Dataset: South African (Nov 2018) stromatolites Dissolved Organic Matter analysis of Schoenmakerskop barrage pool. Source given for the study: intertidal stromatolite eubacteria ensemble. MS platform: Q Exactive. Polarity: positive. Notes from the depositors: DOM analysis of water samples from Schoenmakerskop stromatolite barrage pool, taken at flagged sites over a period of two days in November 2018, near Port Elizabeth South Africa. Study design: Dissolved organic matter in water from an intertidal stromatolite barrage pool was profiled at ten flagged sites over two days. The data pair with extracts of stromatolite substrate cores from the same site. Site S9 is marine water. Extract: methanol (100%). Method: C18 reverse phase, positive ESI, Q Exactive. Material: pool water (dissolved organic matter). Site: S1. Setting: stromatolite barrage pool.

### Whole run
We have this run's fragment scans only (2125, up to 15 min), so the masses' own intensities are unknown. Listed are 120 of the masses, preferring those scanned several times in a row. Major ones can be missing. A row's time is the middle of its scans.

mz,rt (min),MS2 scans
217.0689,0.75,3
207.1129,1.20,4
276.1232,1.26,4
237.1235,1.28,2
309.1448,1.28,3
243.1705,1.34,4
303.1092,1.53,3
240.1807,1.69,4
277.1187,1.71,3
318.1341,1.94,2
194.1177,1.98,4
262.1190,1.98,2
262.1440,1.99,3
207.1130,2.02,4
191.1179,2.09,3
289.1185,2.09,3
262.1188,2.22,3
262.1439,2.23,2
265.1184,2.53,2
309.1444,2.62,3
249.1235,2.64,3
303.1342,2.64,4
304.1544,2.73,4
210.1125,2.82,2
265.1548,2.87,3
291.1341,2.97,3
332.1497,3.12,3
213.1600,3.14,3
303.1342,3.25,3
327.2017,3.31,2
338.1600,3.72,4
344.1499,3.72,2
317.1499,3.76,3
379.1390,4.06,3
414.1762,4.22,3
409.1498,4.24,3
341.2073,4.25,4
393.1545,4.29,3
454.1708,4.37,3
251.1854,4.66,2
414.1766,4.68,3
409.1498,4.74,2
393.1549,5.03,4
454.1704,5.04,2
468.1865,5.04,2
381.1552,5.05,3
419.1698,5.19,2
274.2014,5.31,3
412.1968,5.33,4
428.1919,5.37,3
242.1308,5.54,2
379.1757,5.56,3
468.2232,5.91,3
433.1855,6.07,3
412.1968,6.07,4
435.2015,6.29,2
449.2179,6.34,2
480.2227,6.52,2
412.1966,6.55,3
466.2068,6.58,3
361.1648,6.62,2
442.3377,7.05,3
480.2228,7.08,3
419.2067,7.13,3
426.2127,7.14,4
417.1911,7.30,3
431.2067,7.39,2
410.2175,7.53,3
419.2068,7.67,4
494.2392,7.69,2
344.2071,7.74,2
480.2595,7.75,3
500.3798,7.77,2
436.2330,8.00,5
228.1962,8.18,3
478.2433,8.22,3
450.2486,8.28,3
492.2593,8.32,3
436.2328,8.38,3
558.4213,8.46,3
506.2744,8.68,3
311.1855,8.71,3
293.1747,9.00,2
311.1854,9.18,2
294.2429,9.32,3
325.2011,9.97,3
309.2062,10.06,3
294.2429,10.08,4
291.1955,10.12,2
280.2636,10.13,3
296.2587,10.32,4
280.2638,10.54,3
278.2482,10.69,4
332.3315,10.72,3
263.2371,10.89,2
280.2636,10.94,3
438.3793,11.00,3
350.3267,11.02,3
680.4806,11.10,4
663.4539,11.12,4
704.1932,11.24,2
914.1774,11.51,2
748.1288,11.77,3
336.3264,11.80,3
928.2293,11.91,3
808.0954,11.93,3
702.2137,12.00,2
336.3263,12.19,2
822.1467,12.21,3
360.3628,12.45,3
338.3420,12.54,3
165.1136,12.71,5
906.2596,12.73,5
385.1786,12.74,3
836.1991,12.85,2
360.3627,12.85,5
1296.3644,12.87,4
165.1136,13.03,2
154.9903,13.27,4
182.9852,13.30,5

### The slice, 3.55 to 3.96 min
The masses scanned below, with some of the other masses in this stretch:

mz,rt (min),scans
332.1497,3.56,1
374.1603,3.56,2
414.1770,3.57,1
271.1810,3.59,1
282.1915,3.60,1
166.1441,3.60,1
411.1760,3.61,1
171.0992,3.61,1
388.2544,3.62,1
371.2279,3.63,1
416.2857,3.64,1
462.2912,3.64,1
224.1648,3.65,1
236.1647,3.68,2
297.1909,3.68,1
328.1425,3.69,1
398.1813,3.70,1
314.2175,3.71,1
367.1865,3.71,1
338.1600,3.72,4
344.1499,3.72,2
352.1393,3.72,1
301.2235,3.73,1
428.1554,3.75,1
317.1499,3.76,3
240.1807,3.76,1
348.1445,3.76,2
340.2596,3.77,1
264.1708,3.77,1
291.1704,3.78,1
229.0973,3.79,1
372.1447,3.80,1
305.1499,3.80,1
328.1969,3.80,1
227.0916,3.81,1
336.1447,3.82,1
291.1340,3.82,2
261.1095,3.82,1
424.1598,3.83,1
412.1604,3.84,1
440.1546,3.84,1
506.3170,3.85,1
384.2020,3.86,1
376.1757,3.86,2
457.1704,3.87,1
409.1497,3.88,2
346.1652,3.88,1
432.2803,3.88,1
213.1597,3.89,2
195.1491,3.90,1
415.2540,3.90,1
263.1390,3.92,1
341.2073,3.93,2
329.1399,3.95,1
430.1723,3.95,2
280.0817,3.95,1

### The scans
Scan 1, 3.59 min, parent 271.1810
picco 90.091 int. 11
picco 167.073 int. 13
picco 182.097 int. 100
Likely Doxylamine, CN(C)CCOC(C)(c1ccccc1)c1ccccn1 (C17H22N2O, [M+H]+). Likely class: Benzene and substituted derivatives.
Fragment ions:
m/z 182.097 C13H12N+ from *C(C)(c1ccccc1)c1ccccn1
m/z 167.073 C12H9N+•
m/z 90.091 C4H12NO+ from *OCCN(C)C
Ranked candidates for C17H22N2O [M+H]+:
Doxylamine, CN(C)CCOC(C)(c1ccccc1)c1ccccn1, p=0.87
not listed, p=0.13

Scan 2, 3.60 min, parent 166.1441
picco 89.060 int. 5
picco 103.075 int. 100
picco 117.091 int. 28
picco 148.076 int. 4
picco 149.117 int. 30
Ion C7H20NO3+, likely [M+NH4]+ of C7H16O3; structure open.
Fragment ions:
m/z 149.117 C7H17O3+ (loss of NH3)
m/z 117.091 C6H13O2+
m/z 103.075 C5H11O2+
m/z 89.060 C4H9O2+
Ranked candidates for C7H16O3 [M+NH4]+:
1-ethoxy-2-(2-methoxyethoxy)ethane, CCOCCOCCOC, p=0.07
1-ethoxy-2,3-dimethoxypropane, CCOCC(COC)OC, p=0.03
not listed, p=0.90

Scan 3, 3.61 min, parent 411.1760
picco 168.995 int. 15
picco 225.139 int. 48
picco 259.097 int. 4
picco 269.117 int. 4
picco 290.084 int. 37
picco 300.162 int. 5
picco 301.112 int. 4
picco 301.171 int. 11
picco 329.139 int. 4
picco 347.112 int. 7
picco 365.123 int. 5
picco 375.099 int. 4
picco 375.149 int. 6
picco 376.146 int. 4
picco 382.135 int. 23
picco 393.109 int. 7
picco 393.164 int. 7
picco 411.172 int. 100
No annotation.

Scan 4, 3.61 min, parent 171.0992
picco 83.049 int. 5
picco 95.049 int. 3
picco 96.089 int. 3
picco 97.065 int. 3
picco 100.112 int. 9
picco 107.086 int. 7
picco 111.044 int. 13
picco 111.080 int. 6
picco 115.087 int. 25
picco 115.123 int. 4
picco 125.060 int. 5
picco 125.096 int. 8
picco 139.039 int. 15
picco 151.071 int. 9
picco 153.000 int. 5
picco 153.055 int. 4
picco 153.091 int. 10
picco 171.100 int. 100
Comes out with scan 2, and together they fit one molecule, C7H16O3, as [M+NH4]+ there and [M+Na]+ here. The ion is then C7H16NaO3+.

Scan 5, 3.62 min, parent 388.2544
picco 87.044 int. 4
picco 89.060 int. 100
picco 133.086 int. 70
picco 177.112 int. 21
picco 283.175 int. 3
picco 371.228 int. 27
[M+NH4]+ of C16H34O9: Octaethylene glycol, OCCOCCOCCOCCOCCOCCOCCOCCO. Likely class: Organooxygen compounds.
Fragment ions:
m/z 371.228 C16H35O9+ (loss of NH3)
m/z 177.112 C8H17O4+ from *CCOCCOCCOCCO
m/z 133.086 C6H13O3+ from *CCOCCOCCO
m/z 89.060 C4H9O2+ from *CCOCCO
Ranked candidates for C16H34O9 [M+NH4]+:
Octaethylene glycol, OCCOCCOCCOCCOCCOCCOCCOCCO, p=0.91
not listed, p=0.09

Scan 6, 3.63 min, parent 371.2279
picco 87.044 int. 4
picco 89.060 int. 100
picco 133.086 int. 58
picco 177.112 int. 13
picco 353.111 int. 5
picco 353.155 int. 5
Appears at about the same time as scan 5, and the two masses fit one molecule, C16H34O9, as [M+NH4]+ there and [M+H]+ here. Likely Octaethylene glycol, OCCOCCOCCOCCOCCOCCOCCOCCO (C16H34O9, [M+H]+). Likely class: Organooxygen compounds.
Fragment ions:
m/z 177.112 C8H17O4+ from *CCOCCOCCOCCO
m/z 133.086 C6H13O3+ from *CCOCCOCCO
m/z 89.060 C4H9O2+ from *CCOCCO
m/z 87.044 C4H7O2+
Ranked candidates for C16H34O9 [M+H]+:
Octaethylene glycol, OCCOCCOCCOCCOCCOCCOCCOCCO, p=0.90
not listed, p=0.10

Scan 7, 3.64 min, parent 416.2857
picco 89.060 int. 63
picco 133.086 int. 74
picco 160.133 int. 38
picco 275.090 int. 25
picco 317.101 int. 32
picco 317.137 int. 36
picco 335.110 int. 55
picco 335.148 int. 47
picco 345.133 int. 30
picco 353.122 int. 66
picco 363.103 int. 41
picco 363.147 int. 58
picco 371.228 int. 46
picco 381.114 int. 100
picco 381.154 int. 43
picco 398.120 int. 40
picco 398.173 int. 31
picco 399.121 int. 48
Ion formula probably C18H42NO9+. A better scan would help confirm this.

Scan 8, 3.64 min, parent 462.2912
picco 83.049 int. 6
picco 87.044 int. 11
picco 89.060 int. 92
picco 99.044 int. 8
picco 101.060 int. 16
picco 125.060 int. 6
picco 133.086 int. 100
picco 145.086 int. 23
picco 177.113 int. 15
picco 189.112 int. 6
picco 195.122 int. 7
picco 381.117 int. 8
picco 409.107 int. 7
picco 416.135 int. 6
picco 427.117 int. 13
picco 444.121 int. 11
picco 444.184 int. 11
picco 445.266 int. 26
Ion C19H44NO11+, likely [M+NH4]+ of C19H40O11; structure open.
Fragment ions:
m/z 195.122 C8H19O5+
m/z 189.112 C9H17O4+
m/z 177.113 C8H17O4+
m/z 145.086 C7H13O3+
m/z 133.086 C6H13O3+
m/z 125.060 C7H9O2+
m/z 101.060 C5H9O2+
m/z 99.044 C5H7O2+
m/z 89.060 C4H9O2+
m/z 87.044 C4H7O2+
m/z 83.049 C5H7O+

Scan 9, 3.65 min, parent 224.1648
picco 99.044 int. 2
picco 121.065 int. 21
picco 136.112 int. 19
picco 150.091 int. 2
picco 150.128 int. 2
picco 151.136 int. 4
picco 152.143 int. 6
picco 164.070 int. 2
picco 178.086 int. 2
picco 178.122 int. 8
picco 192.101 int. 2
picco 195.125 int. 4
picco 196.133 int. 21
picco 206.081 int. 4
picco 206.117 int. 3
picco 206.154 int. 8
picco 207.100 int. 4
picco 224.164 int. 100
Ion C13H22NO2+, likely [M+H]+ of C13H21NO2; structure open.
Fragment ions:
m/z 224.164 C13H22NO2+ precursor
m/z 206.154 C13H20NO+ (loss of H2O)
m/z 196.133 C11H18NO2+ (loss of C2H4)
m/z 195.125 C11H17NO2+•
m/z 178.122 C11H16NO+ (loss of C2H6O)
m/z 152.143 C10H18N+ (loss of C3H4O2)
m/z 150.128 C10H16N+ (loss of C3H6O2)
m/z 150.091 C9H12NO+ (loss of C4H10O)
m/z 136.112 C9H14N+ (loss of C4H8O2)
m/z 121.065 C8H9O+
m/z 99.044 C5H7O2+

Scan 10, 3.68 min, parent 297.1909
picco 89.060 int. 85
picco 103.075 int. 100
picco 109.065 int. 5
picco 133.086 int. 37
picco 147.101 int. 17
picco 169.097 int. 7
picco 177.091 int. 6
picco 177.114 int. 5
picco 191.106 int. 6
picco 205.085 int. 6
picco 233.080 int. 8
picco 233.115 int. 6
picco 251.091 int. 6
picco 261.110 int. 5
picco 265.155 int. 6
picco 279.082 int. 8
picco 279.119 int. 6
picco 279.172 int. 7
Low-mass fragments fit 169.097 C8H13N2O2+, 147.101 C7H15O3+, 133.086 C6H13O3+, 103.075 C5H11O2+, 89.060 C4H9O2+. Often a marker: 133.086 (polyethylene glycol unit), 89.060 (polyethylene glycol unit); isomers are possible. Candidate ion formulas, none certain: C13H29O7+, score 0.44.

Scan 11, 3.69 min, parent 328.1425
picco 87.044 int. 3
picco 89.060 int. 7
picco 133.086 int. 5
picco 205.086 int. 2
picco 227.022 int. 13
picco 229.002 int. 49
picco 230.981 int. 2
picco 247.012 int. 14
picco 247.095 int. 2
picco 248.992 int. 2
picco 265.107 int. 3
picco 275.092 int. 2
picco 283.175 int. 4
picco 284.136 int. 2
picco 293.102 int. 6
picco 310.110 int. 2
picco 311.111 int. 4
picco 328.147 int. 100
Low-mass fragments fit 133.086 C6H13O3+, 89.060 C4H9O2+, 87.044 C4H7O2+.

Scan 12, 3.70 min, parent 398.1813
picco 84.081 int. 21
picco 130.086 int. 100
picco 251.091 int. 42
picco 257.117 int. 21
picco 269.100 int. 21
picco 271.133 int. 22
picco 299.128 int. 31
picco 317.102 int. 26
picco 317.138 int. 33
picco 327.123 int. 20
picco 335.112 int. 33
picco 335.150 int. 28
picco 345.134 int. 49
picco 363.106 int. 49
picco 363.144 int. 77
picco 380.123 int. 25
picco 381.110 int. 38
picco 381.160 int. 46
Neutral losses: H2O + NH3 to 363.144. Low-mass fragments fit 130.086 C6H12NO2+, 84.081 C5H10N+. Often a marker: 84.081 (lysine or pipecolate immonium); isomers are possible.

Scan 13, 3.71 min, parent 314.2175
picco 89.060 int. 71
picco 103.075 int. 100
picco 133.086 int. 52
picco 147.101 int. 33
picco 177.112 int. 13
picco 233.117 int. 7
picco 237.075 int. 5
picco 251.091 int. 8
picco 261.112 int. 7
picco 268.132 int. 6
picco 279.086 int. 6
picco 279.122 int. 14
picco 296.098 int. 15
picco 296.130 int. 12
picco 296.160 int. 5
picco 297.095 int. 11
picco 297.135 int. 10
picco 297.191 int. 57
Ion C13H32NO7+, likely [M+NH4]+ of C13H28O7; structure open.
Fragment ions:
m/z 297.191 C13H29O7+ (loss of NH3)
m/z 147.101 C7H15O3+
m/z 133.086 C6H13O3+
m/z 103.075 C5H11O2+
m/z 89.060 C4H9O2+
Ranked candidates for C13H28O7 [M+NH4]+:
hexaethylene glycol monomethyl ether, COCCOCCOCCOCCOCCOCCO, p=0.46
not listed, p=0.54

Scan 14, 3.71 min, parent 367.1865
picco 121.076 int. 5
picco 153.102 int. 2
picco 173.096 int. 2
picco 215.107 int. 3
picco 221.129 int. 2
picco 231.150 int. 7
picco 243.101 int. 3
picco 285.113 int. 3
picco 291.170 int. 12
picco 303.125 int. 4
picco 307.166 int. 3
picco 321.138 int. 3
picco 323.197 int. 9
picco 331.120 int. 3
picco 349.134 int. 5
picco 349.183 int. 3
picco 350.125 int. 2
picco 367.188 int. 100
Neutral losses: CO2 to 323.197, C2H4O2 to 307.166, C6H10O4 to 221.129. Low-mass fragments fit 153.102 C8H13N2O+, 121.076 C7H9N2+. Candidate ion formulas, none certain: C18H27N2O6+, score 0.41.

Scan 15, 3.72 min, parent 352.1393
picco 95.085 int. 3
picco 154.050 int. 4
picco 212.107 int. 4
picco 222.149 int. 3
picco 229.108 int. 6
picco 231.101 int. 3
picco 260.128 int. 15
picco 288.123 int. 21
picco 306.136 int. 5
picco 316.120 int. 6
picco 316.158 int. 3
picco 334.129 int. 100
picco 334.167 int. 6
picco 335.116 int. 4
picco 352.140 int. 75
The ion is C17H22NO7+.
Fragment ions:
m/z 352.140 C17H22NO7+ precursor
m/z 334.129 C17H20NO6+ (loss of H2O)
m/z 288.123 C16H18NO4+ (loss of CH2O2 + H2O)
m/z 260.128 C15H18NO3+ (loss of C2H4O4)
m/z 229.108 C11H17O5+
m/z 212.107 C14H14NO+

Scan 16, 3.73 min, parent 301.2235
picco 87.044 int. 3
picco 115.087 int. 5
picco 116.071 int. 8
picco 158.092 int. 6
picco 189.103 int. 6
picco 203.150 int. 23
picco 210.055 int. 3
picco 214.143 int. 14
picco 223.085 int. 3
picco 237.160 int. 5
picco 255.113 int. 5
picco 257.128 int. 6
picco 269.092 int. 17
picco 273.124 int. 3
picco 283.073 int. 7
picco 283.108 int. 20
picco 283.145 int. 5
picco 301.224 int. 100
Low-mass fragments fit 158.092 C6H12N3O2+, 116.071 C5H10NO2+, 115.087 C5H11N2O+, 87.044 C4H7O2+.

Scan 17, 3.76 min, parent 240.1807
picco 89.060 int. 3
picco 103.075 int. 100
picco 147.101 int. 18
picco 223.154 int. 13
[M+NH4]+ of C10H22O5: Tetraglyme, COCCOCCOCCOCCOC. Likely class: Organooxygen compounds.
Fragment ions:
m/z 223.154 C10H23O5+ (loss of NH3)
m/z 147.101 C7H15O3+ from *CCOCCOCCOC
m/z 103.075 C5H11O2+ from *CCOCCOC
Ranked candidates for C10H22O5 [M+NH4]+:
Tetraglyme, COCCOCCOCCOCCOC, p=0.97
not listed, p=0.03

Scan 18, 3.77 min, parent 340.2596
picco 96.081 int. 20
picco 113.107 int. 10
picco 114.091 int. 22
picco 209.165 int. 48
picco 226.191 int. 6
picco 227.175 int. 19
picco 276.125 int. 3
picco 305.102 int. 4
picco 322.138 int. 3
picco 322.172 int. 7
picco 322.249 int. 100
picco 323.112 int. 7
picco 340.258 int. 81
Tentatively O=C1CCCCCNC(=O)CCCCCNC(=O)CCCCCN1 (C18H33N3O3, [M+H]+). Likely class: Lactams.
Fragment ions:
m/z 340.258 C18H34N3O3+ precursor
m/z 322.249 C18H32N3O2+ (loss of H2O)
m/z 227.175 C12H23N2O2+
m/z 226.191 C12H24N3O+
m/z 209.165 C12H21N2O+
m/z 114.091 C6H12NO+
m/z 113.107 C6H13N2+
m/z 96.081 C6H10N+
Ranked candidates:
O=C1CCCCCNC(=O)CCCCCNC(=O)CCCCCN1 as [M+H]+, p=0.68
6-[6-(6-aminohexanoylamino)hexanoylamino]hexanoic acid, NCCCCCC(=O)NCCCCCC(=O)NCCCCCC(=O)O as [M+H-H2O]+, p=0.03
not listed, p=0.29

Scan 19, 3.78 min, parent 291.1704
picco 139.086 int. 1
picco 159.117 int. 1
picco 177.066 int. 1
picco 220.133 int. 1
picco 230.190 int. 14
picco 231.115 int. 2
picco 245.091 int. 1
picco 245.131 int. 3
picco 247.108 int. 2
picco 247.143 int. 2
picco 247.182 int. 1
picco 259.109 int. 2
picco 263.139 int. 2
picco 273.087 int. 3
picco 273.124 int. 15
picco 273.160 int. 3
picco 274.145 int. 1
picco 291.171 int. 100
Ion formula probably C16H23N2O3+. Another ion of the same compound would help confirm this.

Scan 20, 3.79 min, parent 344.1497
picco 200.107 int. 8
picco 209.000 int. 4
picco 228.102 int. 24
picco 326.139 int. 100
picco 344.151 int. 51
Ion formula probably C19H22NO5+.
Fragment ions:
m/z 344.151 C19H22NO5+ precursor
m/z 326.139 C19H20NO4+ (loss of H2O)
m/z 228.102 C14H14NO2+
m/z 200.107 C13H14NO+

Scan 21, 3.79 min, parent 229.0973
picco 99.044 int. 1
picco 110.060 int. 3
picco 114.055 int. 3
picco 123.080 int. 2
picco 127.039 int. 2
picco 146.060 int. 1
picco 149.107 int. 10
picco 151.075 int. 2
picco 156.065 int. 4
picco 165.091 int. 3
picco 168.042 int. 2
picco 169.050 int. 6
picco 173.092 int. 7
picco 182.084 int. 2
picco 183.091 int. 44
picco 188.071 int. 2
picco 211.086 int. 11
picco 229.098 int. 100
Ion C13H13N2O2+, likely [M+H]+ of C13H12N2O2; structure open.
Fragment ions:
m/z 229.098 C13H13N2O2+ precursor
m/z 211.086 C13H11N2O+ (loss of H2O)
m/z 188.071 C11H10NO2+ (loss of C2H3N)
m/z 183.091 C12H11N2+ (loss of CH2O2)
m/z 151.075 C9H11O2+ (loss of C4H2N2)
m/z 114.055 C5H8NO2+
m/z 110.060 C6H8NO+

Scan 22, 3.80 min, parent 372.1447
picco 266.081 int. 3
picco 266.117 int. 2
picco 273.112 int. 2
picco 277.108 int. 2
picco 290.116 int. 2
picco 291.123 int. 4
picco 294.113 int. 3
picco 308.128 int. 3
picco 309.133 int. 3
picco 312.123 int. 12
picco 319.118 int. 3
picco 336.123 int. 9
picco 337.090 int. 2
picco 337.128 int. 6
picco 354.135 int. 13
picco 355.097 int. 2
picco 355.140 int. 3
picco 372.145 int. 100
Ion C20H22NO6+, likely [M+H]+ of C20H21NO6; structure open.
Fragment ions:
m/z 372.145 C20H22NO6+ precursor
m/z 354.135 C20H20NO5+ (loss of H2O)
m/z 336.123 C20H18NO4+ (loss of 2 H2O)
m/z 319.118 C17H19O6+ (loss of C3H3N)
m/z 312.123 C18H18NO4+ (loss of C2H4O2)
m/z 308.128 C19H18NO3+ (loss of CH2O2 + H2O)
m/z 294.113 C18H16NO3+ (loss of C2H6O3)
m/z 291.123 C16H19O5+ (loss of C4H3NO)
m/z 277.108 C15H17O5+ (loss of C5H5NO)
m/z 273.112 C16H17O4+ (loss of C4H5NO2)
m/z 266.117 C17H16NO2+
m/z 266.081 C16H12NO3+
Ranked candidates for C20H21NO6 [M+H]+:
Divergolide M, CCC(C=CC(=O)O)CCC(=O)c1c(O)c(C)cc2c1C(=O)C=C(N)C2=O, p=0.10
not listed, p=0.90

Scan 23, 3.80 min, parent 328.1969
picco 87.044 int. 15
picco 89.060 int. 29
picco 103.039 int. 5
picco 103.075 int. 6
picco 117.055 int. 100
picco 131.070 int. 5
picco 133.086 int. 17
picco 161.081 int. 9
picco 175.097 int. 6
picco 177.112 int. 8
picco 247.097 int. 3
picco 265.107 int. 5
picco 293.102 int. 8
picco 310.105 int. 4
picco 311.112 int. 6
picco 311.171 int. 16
Tentatively COC(=O)COCCOCCOCCOCCOCCO or a related isomer (C13H26O8, [M+NH4]+).
Fragment ions:
m/z 311.171 C13H27O8+ (loss of NH3)
m/z 177.112 C8H17O4+
m/z 175.097 C8H15O4+
m/z 161.081 C7H13O4+
m/z 133.086 C6H13O3+
m/z 131.070 C6H11O3+
m/z 117.055 C5H9O3+
m/z 103.075 C5H11O2+
m/z 103.039 C4H7O3+
m/z 89.060 C4H9O2+
m/z 87.044 C4H7O2+
Ranked candidates for C13H26O8 [M+NH4]+:
COC(=O)COCCOCCOCCOCCOCCO, p=0.24
not listed, p=0.76

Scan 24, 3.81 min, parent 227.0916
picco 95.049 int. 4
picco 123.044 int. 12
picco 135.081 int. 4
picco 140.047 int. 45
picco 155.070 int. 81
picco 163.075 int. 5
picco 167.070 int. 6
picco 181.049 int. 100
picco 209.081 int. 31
Ion C11H15O5+, likely [M+H]+ of C11H14O5; structure open. Likely class: Organooxygen compounds.
Fragment ions:
m/z 209.081 C11H13O4+ (loss of H2O)
m/z 181.049 C9H9O4+ (loss of C2H6O)
m/z 167.070 C9H11O3+ (loss of C2H4O2)
m/z 163.075 C10H11O2+ (loss of CH2O2 + H2O)
m/z 155.070 C8H11O3+ (loss of C3H4O2)
m/z 140.047 C7H8O3+•
m/z 123.044 C7H7O2+
m/z 95.049 C6H7O+
Ranked candidates for C11H14O5 [M+H]+:
COc1cc(C(=O)CCO)cc(OC)c1O, p=0.40
not listed, p=0.60

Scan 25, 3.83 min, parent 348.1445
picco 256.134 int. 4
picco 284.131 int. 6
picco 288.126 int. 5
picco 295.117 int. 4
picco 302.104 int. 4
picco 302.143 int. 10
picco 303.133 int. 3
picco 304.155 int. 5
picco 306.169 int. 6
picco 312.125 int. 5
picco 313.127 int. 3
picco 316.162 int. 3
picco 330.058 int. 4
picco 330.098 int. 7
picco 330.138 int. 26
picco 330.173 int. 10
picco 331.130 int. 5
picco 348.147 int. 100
Neutral losses: CO2 to 304.155.

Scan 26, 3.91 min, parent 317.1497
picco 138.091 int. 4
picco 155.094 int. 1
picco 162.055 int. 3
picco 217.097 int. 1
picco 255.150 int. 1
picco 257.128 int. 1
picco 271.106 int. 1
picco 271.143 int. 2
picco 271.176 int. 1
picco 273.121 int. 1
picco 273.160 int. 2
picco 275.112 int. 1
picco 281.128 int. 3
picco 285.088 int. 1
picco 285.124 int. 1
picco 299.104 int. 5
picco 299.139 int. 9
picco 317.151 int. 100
The ion is C17H21N2O4+.
Fragment ions:
m/z 317.151 C17H21N2O4+ precursor
m/z 299.139 C17H19N2O3+ (loss of H2O)
m/z 285.124 C16H17N2O3+ (loss of CH4O)
m/z 281.128 C17H17N2O2+ (loss of 2 H2O)
m/z 273.160 C16H21N2O2+ (loss of CO2)
m/z 257.128 C15H17N2O2+ (loss of C2H4O2)
m/z 255.150 C16H19N2O+ (loss of CH2O3)
m/z 217.097 C12H13N2O2+
m/z 162.055 C9H8NO2+
m/z 138.091 C8H12NO+

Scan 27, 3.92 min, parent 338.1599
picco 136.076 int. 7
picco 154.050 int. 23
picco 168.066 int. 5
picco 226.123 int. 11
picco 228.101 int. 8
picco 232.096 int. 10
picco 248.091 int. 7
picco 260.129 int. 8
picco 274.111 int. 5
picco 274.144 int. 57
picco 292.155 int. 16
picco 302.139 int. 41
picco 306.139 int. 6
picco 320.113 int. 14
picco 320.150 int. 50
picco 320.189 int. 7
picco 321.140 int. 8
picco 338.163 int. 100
Neutral losses: 2 H2O to 302.139, CH2O2 + H2O to 274.144. Low-mass fragments fit 154.050 C7H8NO3+, 136.076 C8H10NO+.

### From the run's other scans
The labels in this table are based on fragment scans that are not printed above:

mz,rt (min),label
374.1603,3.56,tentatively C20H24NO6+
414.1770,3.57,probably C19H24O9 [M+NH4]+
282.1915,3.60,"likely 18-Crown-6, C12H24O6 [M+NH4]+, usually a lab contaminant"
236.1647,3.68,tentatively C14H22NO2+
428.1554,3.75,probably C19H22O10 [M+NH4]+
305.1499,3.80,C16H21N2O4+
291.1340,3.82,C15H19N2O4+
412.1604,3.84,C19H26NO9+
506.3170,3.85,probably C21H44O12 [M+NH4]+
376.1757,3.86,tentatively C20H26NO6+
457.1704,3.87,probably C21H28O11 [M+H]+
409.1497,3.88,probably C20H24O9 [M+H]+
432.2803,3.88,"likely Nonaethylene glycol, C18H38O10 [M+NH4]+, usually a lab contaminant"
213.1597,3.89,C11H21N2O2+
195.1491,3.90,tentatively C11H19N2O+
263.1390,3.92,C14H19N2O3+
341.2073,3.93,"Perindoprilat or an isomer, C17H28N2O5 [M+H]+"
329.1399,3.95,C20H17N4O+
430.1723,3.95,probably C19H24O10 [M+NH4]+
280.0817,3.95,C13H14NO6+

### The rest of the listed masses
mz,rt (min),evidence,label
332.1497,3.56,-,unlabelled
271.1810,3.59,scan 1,"likely Doxylamine, C17H22N2O [M+H]+"
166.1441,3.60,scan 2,probably C7H16O3 [M+NH4]+
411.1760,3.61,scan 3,unlabelled
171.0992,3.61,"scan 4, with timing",probably [M+Na]+ of the molecule that gives 166.1441 (C7H16O3)
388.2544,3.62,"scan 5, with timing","probably [M+NH4]+ of the molecule that gives 371.2279 (likely Octaethylene glycol), usually a lab contaminant"
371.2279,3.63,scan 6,"likely Octaethylene glycol, C16H34O9 [M+H]+, usually a lab contaminant"
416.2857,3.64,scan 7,tentatively C18H42NO9+
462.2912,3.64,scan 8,probably C19H40O11 [M+NH4]+
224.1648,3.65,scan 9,probably C13H21NO2 [M+H]+
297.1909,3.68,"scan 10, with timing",probably [M+H]+ of the molecule that gives 314.2175 (C13H28O7)
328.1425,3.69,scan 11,unlabelled
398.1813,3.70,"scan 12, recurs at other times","unlabelled (perhaps background, or a peak's tail)"
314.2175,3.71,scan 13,probably C13H28O7 [M+NH4]+
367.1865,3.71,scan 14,unlabelled
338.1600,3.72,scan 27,unlabelled
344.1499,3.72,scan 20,tentatively C19H22NO5+
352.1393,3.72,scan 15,C17H22NO7+
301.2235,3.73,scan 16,unlabelled
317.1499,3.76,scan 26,C17H21N2O4+
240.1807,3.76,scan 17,"Tetraglyme, C10H22O5 [M+NH4]+, usually a lab contaminant"
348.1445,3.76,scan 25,unlabelled
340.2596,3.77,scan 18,"tentatively O=C1CCCCCNC(=O)CCCCCNC(=O)CCCCCN1, C18H33N3O3 [M+H]+, usually a lab contaminant"
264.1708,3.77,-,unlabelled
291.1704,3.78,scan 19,tentatively C16H23N2O3+
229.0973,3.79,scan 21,probably C13H12N2O2 [M+H]+
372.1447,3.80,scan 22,probably C20H21NO6 [M+H]+
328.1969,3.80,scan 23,"tentatively COC(=O)COCCOCCOCCOCCOCCO or an isomer, C13H26O8 [M+NH4]+, usually a lab contaminant"
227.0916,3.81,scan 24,probably C11H14O5 [M+H]+
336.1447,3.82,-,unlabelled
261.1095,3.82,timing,"probably [M+K]+ of the molecule that gives 240.1807 (Tetraglyme), usually a lab contaminant"
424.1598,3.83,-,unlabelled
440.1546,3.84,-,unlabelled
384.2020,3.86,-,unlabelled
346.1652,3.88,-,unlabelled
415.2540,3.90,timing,"probably [M+H]+ of the molecule that gives 432.2803 (likely Nonaethylene glycol), usually a lab contaminant"

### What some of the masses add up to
- At 3.60 min, 2 masses probably come from one molecule, C7H16O3: 166.1441 [M+NH4]+ and 171.0992 [M+Na]+.
- At 3.63 min, 2 masses probably come from one molecule, likely Octaethylene glycol (C16H34O9), usually a lab contaminant: 371.2279 [M+H]+ and 388.2544 [M+NH4]+.
- At 3.71 min, 2 masses probably come from one molecule, C13H28O7: 314.2175 [M+NH4]+ and 297.1909 [M+H]+.
- At 3.76 min, 2 masses probably come from one molecule, Tetraglyme (C10H22O5), usually a lab contaminant: 240.1807 [M+NH4]+ and 261.1095 [M+K]+.
- At 3.88 min, 2 masses probably come from one molecule, likely Nonaethylene glycol (C18H38O10), usually a lab contaminant: 432.2803 [M+NH4]+ and 415.2540 [M+H]+.